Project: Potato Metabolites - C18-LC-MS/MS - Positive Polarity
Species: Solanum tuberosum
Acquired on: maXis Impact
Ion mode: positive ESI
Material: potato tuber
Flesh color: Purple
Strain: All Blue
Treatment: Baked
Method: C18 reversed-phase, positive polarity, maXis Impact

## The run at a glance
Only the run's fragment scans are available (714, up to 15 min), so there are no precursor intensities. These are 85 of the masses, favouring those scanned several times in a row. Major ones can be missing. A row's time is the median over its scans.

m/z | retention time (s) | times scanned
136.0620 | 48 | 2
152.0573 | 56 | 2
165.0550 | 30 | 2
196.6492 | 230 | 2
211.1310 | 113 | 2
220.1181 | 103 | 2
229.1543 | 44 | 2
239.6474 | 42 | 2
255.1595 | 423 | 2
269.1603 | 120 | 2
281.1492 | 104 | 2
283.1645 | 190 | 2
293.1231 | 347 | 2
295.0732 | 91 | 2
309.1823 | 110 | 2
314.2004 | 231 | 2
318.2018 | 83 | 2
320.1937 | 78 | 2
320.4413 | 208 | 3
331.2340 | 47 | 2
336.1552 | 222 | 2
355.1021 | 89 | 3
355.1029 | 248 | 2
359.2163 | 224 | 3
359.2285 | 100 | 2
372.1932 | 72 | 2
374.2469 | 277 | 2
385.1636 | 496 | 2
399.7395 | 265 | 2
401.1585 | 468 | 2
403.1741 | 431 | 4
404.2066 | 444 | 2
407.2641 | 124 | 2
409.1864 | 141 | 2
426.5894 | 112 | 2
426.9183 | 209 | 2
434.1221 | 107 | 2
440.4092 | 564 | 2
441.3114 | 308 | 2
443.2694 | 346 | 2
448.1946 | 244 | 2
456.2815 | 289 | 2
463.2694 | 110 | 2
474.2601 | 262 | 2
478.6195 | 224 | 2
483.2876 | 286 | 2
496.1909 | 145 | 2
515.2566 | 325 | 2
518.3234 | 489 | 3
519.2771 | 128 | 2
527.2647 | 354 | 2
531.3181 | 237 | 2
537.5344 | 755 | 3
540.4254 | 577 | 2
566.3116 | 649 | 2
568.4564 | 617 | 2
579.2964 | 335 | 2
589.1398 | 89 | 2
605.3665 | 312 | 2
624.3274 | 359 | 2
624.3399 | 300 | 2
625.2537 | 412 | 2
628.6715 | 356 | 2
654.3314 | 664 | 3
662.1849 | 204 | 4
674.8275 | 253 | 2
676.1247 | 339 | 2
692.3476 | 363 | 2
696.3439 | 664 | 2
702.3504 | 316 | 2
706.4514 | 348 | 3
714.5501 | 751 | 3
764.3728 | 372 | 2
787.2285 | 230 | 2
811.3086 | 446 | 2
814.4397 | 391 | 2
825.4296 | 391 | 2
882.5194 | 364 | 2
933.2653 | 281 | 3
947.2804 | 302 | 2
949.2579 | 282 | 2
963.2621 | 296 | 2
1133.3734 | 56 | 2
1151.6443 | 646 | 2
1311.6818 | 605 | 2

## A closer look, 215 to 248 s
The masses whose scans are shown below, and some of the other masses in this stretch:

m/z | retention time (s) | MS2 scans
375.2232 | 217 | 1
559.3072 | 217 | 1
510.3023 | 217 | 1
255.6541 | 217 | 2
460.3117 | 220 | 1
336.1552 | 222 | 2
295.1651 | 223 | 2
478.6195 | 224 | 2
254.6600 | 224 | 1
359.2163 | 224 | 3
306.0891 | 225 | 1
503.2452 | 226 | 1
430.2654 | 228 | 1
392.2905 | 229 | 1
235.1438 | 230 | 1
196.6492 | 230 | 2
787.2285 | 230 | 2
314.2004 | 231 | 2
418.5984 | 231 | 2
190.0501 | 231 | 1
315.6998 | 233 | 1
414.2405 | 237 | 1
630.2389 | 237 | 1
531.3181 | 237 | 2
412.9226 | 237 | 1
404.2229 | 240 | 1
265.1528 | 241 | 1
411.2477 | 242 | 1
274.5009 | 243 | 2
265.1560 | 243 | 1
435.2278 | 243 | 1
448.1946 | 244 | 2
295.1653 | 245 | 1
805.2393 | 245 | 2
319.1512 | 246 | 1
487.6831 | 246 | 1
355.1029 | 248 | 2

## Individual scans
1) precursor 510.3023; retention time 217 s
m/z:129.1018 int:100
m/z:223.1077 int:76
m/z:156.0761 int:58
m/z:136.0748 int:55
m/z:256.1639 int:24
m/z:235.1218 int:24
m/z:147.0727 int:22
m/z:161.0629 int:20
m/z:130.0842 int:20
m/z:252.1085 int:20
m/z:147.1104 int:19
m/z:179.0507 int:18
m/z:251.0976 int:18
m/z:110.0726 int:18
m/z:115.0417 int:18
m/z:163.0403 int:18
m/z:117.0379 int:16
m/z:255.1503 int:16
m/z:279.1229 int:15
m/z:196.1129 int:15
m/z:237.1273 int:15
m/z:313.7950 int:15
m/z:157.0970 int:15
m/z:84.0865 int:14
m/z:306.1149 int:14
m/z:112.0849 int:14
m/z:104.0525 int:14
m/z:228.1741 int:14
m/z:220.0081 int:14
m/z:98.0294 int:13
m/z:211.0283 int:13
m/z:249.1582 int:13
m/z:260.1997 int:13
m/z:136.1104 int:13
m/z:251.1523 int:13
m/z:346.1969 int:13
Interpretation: By mass alone: 156.0761 C6H10N3O2+.

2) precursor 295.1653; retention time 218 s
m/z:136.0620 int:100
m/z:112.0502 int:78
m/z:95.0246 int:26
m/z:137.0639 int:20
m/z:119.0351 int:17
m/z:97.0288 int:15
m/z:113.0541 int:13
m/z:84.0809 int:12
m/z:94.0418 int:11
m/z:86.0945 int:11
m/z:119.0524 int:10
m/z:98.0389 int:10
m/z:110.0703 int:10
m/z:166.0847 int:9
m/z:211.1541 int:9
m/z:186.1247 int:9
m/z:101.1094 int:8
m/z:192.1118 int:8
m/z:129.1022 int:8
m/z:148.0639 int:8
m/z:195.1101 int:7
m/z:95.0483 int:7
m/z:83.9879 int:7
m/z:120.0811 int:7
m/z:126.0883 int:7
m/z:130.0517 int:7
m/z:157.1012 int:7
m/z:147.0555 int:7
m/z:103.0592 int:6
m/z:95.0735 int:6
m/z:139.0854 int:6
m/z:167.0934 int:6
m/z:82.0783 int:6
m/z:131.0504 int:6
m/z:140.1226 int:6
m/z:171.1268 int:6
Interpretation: Ion formula probably C15H23N2O4+. This scan alone may not settle the call.

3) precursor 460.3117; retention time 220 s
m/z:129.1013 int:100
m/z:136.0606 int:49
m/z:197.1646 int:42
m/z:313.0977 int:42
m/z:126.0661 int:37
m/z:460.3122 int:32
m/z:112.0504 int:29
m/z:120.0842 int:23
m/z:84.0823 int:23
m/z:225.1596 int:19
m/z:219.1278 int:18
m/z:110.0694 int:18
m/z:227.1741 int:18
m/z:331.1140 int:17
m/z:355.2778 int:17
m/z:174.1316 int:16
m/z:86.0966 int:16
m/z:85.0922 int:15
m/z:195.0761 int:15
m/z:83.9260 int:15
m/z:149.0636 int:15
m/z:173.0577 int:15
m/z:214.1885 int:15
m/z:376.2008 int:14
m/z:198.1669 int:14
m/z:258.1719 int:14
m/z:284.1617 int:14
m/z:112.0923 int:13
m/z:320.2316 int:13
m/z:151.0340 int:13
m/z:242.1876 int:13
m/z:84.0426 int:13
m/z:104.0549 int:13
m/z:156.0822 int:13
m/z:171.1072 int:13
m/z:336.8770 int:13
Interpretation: Likely formula C21H41N5O6 ([M+H]+, ion C21H42N5O6+). Likely class: Polypeptides. This scan alone may not settle the call.
Assigned peaks:
- 86.0966 C5H12N+
- 112.0504 C4H6N3O+
- 126.0661 C5H8N3O+
- 136.0606 C4H10NO4+
- 151.0340 C3H7N2O5+
- 173.0577 C9H7N3O+•
- 195.0761 C9H11N2O3+
- 197.1646 C11H21N2O+
- 225.1596 C12H21N2O2+
- 320.2316 C18H30N3O2+
- 460.3122 precursor

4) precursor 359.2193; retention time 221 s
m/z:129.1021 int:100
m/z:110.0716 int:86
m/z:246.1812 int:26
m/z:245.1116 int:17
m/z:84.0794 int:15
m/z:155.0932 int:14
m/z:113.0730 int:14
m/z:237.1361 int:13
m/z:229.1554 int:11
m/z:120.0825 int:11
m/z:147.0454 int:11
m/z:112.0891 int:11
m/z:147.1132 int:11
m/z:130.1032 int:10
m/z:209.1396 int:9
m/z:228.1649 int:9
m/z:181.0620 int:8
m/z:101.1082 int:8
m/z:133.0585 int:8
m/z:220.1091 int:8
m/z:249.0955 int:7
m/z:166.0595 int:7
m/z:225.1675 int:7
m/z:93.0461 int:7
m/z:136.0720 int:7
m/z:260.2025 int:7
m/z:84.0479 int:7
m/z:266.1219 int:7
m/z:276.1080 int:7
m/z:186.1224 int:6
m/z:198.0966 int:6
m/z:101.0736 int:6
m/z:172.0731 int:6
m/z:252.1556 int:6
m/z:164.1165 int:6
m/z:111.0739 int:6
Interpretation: By mass alone: 101.1082 C5H13N2+.

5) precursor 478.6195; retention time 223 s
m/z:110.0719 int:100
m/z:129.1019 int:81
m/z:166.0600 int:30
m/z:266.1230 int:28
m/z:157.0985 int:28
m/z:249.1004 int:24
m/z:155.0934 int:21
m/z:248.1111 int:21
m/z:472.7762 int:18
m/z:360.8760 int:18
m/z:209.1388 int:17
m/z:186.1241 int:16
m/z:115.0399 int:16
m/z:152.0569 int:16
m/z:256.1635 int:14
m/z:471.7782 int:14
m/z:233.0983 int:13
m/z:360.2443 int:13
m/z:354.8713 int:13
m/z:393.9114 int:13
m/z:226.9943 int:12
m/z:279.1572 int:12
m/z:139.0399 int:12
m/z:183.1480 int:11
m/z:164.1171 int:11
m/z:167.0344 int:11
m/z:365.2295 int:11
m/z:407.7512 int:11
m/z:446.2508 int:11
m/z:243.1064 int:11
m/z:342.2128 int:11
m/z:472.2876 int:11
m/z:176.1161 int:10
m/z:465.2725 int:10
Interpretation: By mass alone: 139.0399 C7H7O3+, 115.0399 C5H7O3+.

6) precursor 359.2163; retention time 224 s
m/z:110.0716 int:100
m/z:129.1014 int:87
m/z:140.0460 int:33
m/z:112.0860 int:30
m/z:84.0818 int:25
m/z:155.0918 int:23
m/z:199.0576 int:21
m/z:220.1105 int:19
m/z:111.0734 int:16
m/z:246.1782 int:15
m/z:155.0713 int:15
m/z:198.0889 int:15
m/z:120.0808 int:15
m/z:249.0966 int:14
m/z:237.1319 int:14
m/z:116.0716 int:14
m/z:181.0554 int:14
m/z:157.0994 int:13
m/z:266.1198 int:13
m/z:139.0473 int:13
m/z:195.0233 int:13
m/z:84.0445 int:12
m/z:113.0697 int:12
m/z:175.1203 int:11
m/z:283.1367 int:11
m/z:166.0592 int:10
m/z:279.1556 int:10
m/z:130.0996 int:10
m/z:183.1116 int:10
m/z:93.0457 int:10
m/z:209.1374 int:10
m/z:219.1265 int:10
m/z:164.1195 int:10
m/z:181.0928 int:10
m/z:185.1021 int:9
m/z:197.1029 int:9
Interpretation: By mass alone: 116.0716 C5H10NO2+, 84.0818 C5H10N+, 84.0445 C4H6NO+. Possible markers: 84.0818 (lysine or pipecolate immonium).

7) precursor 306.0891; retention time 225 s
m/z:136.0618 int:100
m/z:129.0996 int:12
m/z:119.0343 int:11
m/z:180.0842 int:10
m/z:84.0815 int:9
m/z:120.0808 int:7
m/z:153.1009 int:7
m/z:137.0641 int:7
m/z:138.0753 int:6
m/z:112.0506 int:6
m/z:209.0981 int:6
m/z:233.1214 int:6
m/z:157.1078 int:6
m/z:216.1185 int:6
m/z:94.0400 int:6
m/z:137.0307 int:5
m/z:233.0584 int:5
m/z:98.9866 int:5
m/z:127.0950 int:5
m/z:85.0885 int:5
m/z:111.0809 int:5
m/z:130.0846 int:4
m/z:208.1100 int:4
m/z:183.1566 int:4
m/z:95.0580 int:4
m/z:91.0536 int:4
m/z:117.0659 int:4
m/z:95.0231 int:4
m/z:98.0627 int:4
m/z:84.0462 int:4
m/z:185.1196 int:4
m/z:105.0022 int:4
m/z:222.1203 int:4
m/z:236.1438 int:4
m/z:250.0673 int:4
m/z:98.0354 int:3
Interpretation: By mass alone: 84.0815 C5H10N+.

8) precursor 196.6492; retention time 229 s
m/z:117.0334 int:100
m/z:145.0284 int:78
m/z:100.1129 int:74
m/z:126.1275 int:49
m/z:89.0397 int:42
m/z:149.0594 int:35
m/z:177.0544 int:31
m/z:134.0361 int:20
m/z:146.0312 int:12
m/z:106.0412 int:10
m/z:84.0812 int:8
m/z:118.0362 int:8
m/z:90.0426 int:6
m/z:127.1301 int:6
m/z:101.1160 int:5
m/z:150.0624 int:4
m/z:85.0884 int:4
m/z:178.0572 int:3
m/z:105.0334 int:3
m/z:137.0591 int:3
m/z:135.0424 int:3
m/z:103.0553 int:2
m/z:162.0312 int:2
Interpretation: Unknown.

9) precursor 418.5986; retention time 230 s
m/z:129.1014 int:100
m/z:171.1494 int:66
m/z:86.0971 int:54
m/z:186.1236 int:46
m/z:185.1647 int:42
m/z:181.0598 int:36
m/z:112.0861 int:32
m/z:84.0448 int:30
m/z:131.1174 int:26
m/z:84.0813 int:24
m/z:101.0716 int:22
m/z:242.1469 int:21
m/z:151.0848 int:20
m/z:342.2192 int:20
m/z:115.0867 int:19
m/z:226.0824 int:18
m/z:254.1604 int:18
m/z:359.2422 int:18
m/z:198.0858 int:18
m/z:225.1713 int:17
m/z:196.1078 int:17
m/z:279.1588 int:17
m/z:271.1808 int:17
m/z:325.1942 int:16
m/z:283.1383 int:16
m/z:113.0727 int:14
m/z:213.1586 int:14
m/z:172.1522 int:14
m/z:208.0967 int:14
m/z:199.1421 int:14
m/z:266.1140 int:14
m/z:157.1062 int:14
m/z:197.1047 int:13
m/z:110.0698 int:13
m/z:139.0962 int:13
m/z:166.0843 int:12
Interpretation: By mass alone: 115.0867 C5H11N2O+, 101.0716 C4H9N2O+, 86.0971 C5H12N+, 84.0813 C5H10N+, 84.0448 C4H6NO+. Possible markers: 86.0971 (leucine or isoleucine immonium), 84.0813 (lysine or pipecolate immonium), 84.0448 (glutamate or glutamine fragment).

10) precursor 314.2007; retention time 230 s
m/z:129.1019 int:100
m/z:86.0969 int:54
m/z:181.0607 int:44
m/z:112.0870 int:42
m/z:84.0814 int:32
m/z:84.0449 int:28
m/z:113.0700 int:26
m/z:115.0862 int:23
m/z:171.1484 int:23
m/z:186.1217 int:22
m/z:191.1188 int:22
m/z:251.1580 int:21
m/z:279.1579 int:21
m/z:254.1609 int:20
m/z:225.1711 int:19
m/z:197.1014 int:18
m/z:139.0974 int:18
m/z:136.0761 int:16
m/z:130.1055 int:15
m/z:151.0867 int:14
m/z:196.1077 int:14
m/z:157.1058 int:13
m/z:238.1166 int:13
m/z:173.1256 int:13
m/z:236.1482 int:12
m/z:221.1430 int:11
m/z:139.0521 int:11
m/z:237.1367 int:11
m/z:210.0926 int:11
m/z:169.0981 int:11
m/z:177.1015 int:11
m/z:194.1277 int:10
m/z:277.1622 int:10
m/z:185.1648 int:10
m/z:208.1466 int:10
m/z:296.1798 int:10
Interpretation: By mass alone: 139.0974 C6H11N4+, 136.0761 C8H10NO+, 115.0862 C5H11N2O+, 86.0969 C5H12N+, 84.0814 C5H10N+, 84.0449 C4H6NO+. Possible markers: 136.0761 (tyrosine immonium), 86.0969 (leucine or isoleucine immonium), 84.0814 (lysine or pipecolate immonium).

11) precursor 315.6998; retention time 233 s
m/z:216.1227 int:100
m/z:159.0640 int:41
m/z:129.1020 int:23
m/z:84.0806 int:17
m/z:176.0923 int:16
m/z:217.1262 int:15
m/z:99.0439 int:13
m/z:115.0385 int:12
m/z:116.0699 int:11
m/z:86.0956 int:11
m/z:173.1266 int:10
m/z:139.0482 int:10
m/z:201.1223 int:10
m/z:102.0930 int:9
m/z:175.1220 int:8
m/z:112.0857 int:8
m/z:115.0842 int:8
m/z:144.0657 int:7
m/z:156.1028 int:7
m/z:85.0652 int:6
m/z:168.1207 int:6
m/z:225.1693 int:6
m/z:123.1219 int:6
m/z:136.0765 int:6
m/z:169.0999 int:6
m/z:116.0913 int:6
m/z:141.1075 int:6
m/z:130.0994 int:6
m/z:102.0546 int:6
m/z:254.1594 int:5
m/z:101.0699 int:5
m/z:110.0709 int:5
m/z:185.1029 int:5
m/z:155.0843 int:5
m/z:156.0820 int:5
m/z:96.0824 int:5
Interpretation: By mass alone: 115.0385 C5H7O3+, 110.0709 C5H8N3+, 102.0546 C4H8NO2+, 101.0699 C4H9N2O+, 86.0956 C5H12N+, 85.0652 C5H9O+, 84.0806 C5H10N+. Possible markers: 84.0806 (lysine or pipecolate immonium).

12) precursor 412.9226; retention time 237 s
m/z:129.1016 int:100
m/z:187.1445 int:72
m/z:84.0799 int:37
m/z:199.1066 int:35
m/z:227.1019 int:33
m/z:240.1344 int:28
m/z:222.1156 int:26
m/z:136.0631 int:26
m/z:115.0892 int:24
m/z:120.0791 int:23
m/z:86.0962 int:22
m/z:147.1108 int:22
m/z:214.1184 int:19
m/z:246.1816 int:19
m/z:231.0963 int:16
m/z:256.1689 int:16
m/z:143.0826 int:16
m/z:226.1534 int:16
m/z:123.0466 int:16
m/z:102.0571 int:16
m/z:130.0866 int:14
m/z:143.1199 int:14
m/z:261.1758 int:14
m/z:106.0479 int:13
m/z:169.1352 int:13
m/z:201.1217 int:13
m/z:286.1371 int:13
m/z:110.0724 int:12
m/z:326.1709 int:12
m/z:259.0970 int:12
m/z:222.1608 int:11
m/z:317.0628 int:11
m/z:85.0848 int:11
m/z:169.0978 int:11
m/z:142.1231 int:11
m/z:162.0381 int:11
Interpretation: By mass alone: 142.1231 C8H16NO+, 130.0866 C6H12NO2+, 86.0962 C5H12N+, 84.0799 C5H10N+. Possible markers: 86.0962 (leucine or isoleucine immonium), 84.0799 (lysine or pipecolate immonium).

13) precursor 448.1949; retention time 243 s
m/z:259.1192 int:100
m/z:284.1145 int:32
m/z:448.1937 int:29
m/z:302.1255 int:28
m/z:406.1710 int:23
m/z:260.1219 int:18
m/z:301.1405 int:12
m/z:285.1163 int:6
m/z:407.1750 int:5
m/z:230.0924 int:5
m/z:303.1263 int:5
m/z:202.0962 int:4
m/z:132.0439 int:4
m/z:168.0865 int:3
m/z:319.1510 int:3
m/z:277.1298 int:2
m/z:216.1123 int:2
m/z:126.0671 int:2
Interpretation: [M+H]+ of C19H25N7O6; best candidate, uncertain: NC1=NC2NCC(CNc3ccc(C(=O)NC(CCC(=O)O)C(=O)O)cc3)NC2C(=O)N1. Likely class: Carboxylic acids and derivatives.
Assigned peaks:
- 132.0439 C8H6NO+
- 230.0924 C12H12N3O2+
- 302.1255 C14H16N5O3+
- 406.1710 C18H24N5O6+ loss of CH2N2
- 448.1937 precursor
Chance of each structure for C19H25N7O6 [M+H]+:
- NC1=NC2NCC(CNc3ccc(C(=O)NC(CCC(=O)O)C(=O)O)cc3)NC2C(=O)N1 (0.58)
- none of these (0.42)

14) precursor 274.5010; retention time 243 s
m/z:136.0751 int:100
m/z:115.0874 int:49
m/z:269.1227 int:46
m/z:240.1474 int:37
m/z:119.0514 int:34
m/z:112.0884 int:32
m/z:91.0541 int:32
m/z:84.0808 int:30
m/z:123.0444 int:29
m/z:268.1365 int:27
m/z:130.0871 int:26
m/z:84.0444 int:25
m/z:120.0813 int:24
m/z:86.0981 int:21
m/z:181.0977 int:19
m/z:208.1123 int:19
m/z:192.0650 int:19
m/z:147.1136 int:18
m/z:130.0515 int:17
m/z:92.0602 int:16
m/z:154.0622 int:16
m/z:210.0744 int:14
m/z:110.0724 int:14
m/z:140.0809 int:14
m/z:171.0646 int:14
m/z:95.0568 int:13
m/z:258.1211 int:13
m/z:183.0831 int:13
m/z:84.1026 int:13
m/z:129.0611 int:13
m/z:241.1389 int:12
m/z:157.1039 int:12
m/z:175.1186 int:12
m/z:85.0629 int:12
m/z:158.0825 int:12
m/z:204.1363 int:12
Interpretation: Not annotated.

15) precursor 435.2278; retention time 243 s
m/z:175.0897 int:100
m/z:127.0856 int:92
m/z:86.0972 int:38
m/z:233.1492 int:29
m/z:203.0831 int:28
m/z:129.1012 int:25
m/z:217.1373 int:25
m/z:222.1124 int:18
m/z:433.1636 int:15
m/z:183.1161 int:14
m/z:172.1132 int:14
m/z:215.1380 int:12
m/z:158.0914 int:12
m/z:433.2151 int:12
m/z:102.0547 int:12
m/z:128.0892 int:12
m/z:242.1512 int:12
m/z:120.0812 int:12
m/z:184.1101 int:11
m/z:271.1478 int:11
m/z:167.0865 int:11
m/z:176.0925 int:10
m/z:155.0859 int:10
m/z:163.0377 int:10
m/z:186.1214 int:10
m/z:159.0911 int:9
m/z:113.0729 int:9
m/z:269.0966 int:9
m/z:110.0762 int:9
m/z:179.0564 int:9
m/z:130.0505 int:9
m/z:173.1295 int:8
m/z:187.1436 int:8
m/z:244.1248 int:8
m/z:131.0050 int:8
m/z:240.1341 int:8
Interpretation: Likely formula C18H34N4O6S ([M+H]+, ion C18H35N4O6S+). This scan alone may not settle the call.
Assigned peaks:
- 86.0972 C5H12N+
- 102.0547 C4H8NO2+
- 127.0856 C6H11N2O+
- 130.0505 C5H8NO3+
- 155.0859 C12H11+
- 158.0914 C6H12N3O2+
- 159.0911 C10H11N2+
- 167.0865 C13H11+
- 172.1132 C12H14N+
- 173.1295 C8H17N2O2+
- 175.0897 C7H15N2OS+
- 179.0564 C7H7N4O2+
- 183.1161 C14H15+
- 187.1436 C9H19N2O2+
- 215.1380 C10H19N2O3+
- 217.1373 C10H21N2OS+
- 222.1124 C12H16NO3+
- 233.1492 C10H21N2O4+
- 240.1341 C11H18N3O3+
- 271.1478 C13H23N2O2S+
Chance of each structure for C18H34N4O6S [M+H]+:
- CSCCC(NC(=O)C(C)N)C(=O)NC(CC(C)C)C(=O)NC(C(=O)O)C(C)O (in silico) (0.07)
- CCC(C)C(NC(=O)C(CCSC)NC(=O)C(C)N)C(=O)NC(C(=O)O)C(C)O (in silico) (0.03)
- none of these (0.90)

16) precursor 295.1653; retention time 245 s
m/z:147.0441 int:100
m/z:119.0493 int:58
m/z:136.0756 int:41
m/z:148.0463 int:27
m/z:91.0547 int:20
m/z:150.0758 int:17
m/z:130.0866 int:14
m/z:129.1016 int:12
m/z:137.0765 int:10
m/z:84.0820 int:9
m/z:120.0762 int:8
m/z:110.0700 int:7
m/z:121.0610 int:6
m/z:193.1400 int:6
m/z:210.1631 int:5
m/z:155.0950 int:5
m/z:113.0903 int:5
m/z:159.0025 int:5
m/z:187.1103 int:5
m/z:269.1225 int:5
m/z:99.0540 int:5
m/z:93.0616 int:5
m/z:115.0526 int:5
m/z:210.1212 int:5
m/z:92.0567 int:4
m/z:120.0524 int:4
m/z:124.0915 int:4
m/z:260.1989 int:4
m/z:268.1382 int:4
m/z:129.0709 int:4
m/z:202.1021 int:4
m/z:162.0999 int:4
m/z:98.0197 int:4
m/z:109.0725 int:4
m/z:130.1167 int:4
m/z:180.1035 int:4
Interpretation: Ion formula probably C15H23N2O4+.
Assigned peaks:
- 91.0547 C7H7+
- 119.0493 C8H7O+
- 121.0610 C3H9N2O3+
- 130.0866 C6H12NO2+
- 136.0756 C8H10NO+
- 147.0441 C9H7O2+
- 150.0758 C5H12NO4+

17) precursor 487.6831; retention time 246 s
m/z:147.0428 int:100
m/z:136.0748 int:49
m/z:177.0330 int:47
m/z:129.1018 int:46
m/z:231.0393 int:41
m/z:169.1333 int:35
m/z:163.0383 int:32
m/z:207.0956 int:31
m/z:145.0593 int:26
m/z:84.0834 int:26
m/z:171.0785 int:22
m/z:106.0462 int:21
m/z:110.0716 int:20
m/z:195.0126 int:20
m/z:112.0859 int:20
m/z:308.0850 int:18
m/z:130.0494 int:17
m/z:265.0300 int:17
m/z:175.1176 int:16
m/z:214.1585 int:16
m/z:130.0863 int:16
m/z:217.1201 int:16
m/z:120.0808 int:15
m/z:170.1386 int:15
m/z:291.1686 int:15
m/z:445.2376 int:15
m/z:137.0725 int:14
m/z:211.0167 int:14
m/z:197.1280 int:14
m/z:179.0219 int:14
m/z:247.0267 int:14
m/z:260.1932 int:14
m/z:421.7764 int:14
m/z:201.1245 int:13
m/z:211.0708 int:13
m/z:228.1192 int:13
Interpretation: By mass alone: 130.0494 C5H8NO3+.

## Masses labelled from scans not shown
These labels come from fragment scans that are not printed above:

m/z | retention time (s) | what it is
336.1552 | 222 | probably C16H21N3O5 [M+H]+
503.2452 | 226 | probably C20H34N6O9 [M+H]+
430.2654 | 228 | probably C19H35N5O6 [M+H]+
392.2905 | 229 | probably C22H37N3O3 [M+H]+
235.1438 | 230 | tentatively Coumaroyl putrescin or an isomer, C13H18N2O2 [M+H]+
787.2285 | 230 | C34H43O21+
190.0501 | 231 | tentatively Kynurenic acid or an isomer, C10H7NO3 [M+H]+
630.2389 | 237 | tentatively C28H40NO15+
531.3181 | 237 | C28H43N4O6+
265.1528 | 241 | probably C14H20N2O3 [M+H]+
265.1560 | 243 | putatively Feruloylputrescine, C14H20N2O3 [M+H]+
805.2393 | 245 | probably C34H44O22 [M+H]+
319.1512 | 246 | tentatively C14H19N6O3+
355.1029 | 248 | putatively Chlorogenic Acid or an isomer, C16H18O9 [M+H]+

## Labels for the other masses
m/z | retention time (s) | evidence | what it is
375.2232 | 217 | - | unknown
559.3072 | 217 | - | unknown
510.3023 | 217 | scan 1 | unknown
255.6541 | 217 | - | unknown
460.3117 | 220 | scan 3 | probably C21H41N5O6 [M+H]+
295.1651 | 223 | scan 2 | tentatively C15H23N2O4+
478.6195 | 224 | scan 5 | unknown
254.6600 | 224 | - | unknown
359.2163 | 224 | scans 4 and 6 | unknown
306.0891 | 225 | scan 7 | unknown
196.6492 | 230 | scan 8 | unknown
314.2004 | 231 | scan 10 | unknown
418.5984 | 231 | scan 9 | unknown
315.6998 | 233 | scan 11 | unknown
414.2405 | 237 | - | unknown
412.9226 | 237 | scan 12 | unknown
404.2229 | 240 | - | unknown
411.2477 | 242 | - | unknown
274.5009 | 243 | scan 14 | unknown
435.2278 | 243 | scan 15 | probably C18H34N4O6S [M+H]+
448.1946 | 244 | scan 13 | tentatively NC1=NC2NCC(CNc3ccc(C(=O)NC(CCC(=O)O)C(=O)O)cc3)NC2C(=O)N1, C19H25N7O6 [M+H]+
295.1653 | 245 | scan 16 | tentatively C15H23N2O4+
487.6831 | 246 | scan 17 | unknown